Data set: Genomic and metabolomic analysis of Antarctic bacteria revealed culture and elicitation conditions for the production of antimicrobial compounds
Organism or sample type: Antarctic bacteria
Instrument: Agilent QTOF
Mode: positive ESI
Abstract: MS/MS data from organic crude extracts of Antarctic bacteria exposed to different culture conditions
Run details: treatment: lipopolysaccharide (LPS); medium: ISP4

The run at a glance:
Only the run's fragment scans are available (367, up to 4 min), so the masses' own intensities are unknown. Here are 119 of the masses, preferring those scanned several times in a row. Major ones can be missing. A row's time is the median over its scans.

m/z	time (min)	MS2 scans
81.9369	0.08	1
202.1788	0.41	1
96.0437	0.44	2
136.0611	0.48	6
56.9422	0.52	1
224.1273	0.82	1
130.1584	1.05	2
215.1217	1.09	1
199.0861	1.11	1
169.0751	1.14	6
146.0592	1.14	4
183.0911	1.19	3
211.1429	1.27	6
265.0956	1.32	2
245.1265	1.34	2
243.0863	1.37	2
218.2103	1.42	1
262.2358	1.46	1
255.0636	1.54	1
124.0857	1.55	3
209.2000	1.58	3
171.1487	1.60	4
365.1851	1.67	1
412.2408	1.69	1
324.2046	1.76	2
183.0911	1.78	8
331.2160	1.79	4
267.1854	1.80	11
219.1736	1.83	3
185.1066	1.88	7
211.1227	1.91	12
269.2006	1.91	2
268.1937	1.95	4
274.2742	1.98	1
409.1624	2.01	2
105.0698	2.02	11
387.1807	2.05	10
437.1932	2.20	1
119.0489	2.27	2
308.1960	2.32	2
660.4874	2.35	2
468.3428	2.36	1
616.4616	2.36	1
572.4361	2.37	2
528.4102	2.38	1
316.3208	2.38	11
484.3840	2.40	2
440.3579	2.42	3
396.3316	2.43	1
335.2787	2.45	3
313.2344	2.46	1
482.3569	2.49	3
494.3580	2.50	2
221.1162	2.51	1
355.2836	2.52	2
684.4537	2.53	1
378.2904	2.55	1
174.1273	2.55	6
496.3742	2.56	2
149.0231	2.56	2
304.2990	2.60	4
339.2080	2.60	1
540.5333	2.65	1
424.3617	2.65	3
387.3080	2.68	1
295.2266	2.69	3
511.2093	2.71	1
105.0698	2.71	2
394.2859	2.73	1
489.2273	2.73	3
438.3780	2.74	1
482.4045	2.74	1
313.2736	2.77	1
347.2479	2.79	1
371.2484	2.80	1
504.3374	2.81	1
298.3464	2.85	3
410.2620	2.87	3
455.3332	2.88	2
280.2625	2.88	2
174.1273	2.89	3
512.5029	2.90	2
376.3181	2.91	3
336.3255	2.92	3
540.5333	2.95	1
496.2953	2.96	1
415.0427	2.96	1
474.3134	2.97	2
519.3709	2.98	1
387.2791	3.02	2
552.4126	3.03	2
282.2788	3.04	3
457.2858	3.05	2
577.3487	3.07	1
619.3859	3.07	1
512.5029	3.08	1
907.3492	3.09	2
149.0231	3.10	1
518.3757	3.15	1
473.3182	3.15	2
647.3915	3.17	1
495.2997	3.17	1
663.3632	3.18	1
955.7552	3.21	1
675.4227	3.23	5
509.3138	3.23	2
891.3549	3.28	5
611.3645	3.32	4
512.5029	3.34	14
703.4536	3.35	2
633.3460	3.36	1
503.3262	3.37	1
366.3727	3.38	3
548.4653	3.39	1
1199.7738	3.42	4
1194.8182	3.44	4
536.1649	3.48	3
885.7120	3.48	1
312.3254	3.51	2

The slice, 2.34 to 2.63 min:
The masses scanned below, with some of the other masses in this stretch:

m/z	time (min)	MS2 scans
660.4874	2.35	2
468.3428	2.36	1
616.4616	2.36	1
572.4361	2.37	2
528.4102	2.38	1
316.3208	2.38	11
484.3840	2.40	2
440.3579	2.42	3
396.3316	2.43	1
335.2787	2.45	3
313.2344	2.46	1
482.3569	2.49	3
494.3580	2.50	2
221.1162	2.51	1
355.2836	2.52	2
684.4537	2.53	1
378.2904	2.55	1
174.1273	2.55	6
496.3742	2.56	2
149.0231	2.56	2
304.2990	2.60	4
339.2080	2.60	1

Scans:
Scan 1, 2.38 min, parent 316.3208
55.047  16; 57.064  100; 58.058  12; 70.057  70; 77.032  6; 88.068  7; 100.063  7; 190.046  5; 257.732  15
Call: Ion formula C19H42NO2+; adduct and structure open. This scan alone may not settle the call. Some main peaks are unassigned, so the spectrum may be mixed.

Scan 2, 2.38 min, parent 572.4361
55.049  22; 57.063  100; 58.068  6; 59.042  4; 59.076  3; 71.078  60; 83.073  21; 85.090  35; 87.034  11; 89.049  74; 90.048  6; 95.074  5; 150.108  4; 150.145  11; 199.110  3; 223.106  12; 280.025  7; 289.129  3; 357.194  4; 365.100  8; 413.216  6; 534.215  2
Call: Ion formula C28H62NO10+; adduct and structure open. This scan alone may not settle the call. Some main peaks are unassigned, so the spectrum may be mixed.

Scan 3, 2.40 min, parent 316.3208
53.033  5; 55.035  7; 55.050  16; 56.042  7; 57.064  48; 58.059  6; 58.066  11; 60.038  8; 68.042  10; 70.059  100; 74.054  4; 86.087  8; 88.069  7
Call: Ion formula C19H42NO2+; adduct and structure open. This scan alone may not settle the call. Some main peaks are unassigned, so the spectrum may be mixed.

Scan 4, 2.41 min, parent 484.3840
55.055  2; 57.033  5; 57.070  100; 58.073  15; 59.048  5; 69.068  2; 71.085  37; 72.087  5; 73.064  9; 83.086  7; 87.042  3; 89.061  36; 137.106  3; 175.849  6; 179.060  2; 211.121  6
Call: Ion C24H54NO8+, likely [M+NH4]+ of C24H50O8; structure open. Estimated probability 0.89.
Peak assignments:
- 57.033: C3H5O+
- 57.070: C4H9+
- 59.048: C3H7O+
- 71.085: C5H11+
- 73.064: C4H9O+
- 83.086: C6H11+
Possible structures for C24H50O8 [M+NH4]+ (probability):
- CCCCCCCCCCOCCOCCOCCOCCOCCOCCOCCO (50%)
- CC(C)CCCCCCCOCCOCCOCCOCCOCCOCCOCCO (5%)
- CCCCCCCCOCCOCCOCCOCCOCCOCCOCCOCC (4%)
- none of these (41%)

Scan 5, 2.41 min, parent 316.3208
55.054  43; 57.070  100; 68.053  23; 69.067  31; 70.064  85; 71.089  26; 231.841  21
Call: Ion C19H42NO2+, likely [M+H]+ of C19H41NO2; structure open. Estimated probability 0.74.
Peak assignments:
- 55.054: C4H7+
- 57.070: C4H9+
- 70.064: C4H8N+
Possible structures for C19H41NO2 [M+H]+ (probability):
- 2-[2-hydroxyethyl(pentadecyl)amino]ethanol, CCCCCCCCCCCCCCCN(CCO)CCO (10%)
- none of these (90%)

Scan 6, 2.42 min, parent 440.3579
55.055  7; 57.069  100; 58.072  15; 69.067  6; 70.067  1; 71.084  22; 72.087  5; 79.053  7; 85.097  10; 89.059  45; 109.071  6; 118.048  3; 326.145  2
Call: Ion C22H50NO7+, likely [M+NH4]+ of C22H46O7; structure open. Estimated probability 0.83. Likely class: Organooxygen compounds.
Peak assignments:
- 55.055: C4H7+
- 57.069: C4H9+
- 71.084: C5H11+
- 79.053: C6H7+
- 89.059: C4H9O2+
Possible structures for C22H46O7 [M+NH4]+ (probability):
- CCCCCCCCCCOCCOCCOCCOCCOCCOCCO (50%)
- none of these (50%)

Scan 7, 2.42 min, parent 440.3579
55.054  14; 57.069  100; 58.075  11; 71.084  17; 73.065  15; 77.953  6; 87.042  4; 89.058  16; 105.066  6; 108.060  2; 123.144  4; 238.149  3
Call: Ion C22H50NO7+, likely [M+NH4]+ of C22H46O7; structure open. Estimated probability 0.83. Likely class: Organooxygen compounds.
Peak assignments:
- 55.054: C4H7+
- 57.069: C4H9+
- 71.084: C5H11+
- 73.065: C4H9O+
- 89.058: C4H9O2+
Possible structures for C22H46O7 [M+NH4]+ (probability):
- CCCCCCCCCCOCCOCCOCCOCCOCCOCCO (50%)
- none of these (50%)

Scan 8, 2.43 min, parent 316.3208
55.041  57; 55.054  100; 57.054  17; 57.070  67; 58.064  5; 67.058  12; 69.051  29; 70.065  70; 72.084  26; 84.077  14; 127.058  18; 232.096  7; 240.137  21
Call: Ion C19H42NO2+, likely [M+H]+ of C19H41NO2; structure open. Estimated probability 0.86.
Peak assignments:
- 55.054: C4H7+
- 57.070: C4H9+
- 58.064: C3H8N+
- 70.065: C4H8N+
Possible structures (probability):
- Isopropyl palmitate, CCCCCCCCCCCCCCCC(=O)OC(C)C as [M+NH4]+ (10%)
- 8-[2-hydroxypropyl(octyl)amino]octan-1-ol, CCCCCCCCN(CCCCCCCCO)CC(C)O as [M+H]+ (5%)
- Ethyl heptadecanoate, CCCCCCCCCCCCCCCCC(=O)OCC as [M+NH4]+ (4%)
- 8-methylnonyl nonanoate, CCCCCCCCC(=O)OCCCCCCCC(C)C as [M+NH4]+ (4%)
- none of these (77%)

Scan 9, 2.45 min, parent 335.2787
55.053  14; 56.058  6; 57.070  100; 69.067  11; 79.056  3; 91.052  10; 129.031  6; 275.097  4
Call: Ion C18H39O5+, likely [M+H]+ of C18H38O5; structure open. This scan alone may not settle the call. Estimated probability 0.92.
Peak assignments:
- 55.053: C4H7+
- 57.070: C4H9+
Possible structures for C18H38O5 [M+H]+ (probability):
- 2-[2-[2-(2-decoxyethoxy)ethoxy]ethoxy]ethanol, CCCCCCCCCCOCCOCCOCCOCCO (42%)
- 2-[2-[2-[2-(3-methylnonoxy)ethoxy]ethoxy]ethoxy]ethanol, CCCCCCC(C)CCOCCOCCOCCOCCO (5%)
- none of these (53%)

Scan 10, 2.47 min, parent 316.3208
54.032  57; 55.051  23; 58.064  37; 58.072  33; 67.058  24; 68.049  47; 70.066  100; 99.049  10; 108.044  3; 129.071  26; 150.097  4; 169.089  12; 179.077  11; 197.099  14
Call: Ion formula C19H42NO2+; adduct and structure open. This scan alone may not settle the call.

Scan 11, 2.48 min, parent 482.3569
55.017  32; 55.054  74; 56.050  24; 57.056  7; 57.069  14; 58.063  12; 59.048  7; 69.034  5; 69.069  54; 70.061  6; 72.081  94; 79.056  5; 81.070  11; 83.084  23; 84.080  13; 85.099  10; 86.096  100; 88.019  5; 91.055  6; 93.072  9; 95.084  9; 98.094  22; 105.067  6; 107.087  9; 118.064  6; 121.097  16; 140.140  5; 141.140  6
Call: Low-mass fragments fit 86.096 C5H12N+, 84.080 C5H10N+, 81.070 C6H9+, 72.081 C4H10N+, 69.069 C5H9+, 59.048 C3H7O+, 57.069 C4H9+, 56.050 C3H6N+, 55.054 C4H7+, 55.017 C3H3O+. Commonly read as 86.096 (leucine or isoleucine immonium), though other structures fit. Tentative formulas, best first: C26H48N3O5+, score 0.11.

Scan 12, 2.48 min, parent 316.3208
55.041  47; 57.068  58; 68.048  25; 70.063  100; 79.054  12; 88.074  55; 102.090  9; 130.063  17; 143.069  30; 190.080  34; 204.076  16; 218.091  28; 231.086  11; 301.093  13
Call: Ion C19H42NO2+, likely [M+H]+ of C19H41NO2; structure open. Some main peaks are unassigned, so the spectrum may be mixed.

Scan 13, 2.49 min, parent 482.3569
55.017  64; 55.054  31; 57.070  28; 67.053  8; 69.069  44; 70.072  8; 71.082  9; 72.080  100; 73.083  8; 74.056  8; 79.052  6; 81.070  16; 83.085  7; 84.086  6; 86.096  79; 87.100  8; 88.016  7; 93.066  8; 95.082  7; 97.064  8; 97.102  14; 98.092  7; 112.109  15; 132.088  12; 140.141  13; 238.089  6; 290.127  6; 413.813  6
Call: Low-mass fragments fit 140.141 C9H18N+, 97.102 C7H13+, 86.096 C5H12N+, 83.085 C6H11+, 81.070 C6H9+, 72.080 C4H10N+, 69.069 C5H9+, 57.070 C4H9+, 55.054 C4H7+, 55.017 C3H3O+. Commonly read as 86.096 (leucine or isoleucine immonium), though other structures fit. Tentative formulas, best first: C26H48N3O5+, score 0.10.

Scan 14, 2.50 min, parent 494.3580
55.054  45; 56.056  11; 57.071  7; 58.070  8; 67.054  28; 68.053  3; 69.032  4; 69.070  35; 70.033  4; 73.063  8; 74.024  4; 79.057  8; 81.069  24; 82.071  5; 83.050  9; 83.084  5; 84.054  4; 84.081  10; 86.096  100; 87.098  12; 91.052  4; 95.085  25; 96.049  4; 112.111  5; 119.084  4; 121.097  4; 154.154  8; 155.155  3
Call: Low-mass fragments fit 112.111 C7H14N+, 86.096 C5H12N+, 84.081 C5H10N+, 69.070 C5H9+, 55.054 C4H7+. Commonly read as 86.096 (leucine or isoleucine immonium), though other structures fit. Tentative formulas, best first: C25H53NO6P+, score 0.40; C32H48NO3+, score 0.17.

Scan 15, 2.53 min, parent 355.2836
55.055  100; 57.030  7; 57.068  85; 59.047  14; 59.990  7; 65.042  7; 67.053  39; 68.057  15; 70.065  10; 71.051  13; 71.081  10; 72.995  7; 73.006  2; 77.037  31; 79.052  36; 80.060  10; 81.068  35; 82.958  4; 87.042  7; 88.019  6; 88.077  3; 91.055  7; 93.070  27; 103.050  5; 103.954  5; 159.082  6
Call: Low-mass fragments fit 93.070 C7H9+, 91.055 C7H7+, 70.065 C4H8N+, 59.047 C3H7O+, 57.068 C4H9+, 55.055 C4H7+.

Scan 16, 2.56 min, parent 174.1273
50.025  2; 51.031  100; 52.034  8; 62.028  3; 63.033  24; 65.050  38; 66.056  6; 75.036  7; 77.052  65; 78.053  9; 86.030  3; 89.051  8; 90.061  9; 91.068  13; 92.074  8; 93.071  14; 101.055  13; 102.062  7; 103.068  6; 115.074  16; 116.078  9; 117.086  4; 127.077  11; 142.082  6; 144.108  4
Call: Ion formula C12H16N+; adduct and structure open. This scan alone may not settle the call. Some main peaks are unassigned, so the spectrum may be mixed.

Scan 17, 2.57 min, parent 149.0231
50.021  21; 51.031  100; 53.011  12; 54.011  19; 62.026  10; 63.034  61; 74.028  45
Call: Ion formula probably C8H5O3+. This scan alone may not settle the call. Some main peaks are unassigned, so the spectrum may be mixed.

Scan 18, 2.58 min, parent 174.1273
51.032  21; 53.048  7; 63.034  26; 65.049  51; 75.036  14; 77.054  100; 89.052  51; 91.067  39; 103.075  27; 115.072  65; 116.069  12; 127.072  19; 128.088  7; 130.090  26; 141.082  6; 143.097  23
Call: Ion formula C12H16N+; adduct and structure open. This scan alone may not settle the call. Some main peaks are unassigned, so the spectrum may be mixed.

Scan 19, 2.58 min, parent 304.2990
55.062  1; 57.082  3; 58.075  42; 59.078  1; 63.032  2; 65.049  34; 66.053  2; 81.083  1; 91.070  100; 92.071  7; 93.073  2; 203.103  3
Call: Ion formula C21H38N+; adduct and structure open. Some main peaks are unassigned, so the spectrum may be mixed.

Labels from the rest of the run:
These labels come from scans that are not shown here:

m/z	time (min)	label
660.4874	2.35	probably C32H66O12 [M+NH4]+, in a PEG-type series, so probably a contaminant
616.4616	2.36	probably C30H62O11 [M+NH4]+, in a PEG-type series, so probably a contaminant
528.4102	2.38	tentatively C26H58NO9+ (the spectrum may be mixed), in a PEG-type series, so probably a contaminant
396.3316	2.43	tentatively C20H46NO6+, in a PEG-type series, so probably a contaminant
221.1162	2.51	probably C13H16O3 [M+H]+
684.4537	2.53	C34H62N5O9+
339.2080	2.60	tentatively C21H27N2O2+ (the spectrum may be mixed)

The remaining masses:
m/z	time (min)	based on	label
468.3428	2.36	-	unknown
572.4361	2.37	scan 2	probably C28H62NO10+ (the spectrum may be mixed), in a PEG-type series, so probably a contaminant
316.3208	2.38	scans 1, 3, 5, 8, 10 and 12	probably C19H41NO2 [M+H]+
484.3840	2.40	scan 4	probably C24H50O8 [M+NH4]+, in a PEG-type series, so probably a contaminant
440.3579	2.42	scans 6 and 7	probably C22H46O7 [M+NH4]+, in a PEG-type series, so probably a contaminant
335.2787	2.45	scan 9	probably C18H38O5 [M+H]+
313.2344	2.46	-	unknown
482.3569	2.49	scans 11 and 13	unknown
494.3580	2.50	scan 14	unknown
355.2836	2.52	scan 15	unknown
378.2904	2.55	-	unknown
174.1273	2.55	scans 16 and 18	probably C12H16N+ (the spectrum may be mixed)
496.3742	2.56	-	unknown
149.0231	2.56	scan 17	tentatively C8H5O3+ (the spectrum may be mixed)
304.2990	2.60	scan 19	probably C21H38N+ (the spectrum may be mixed)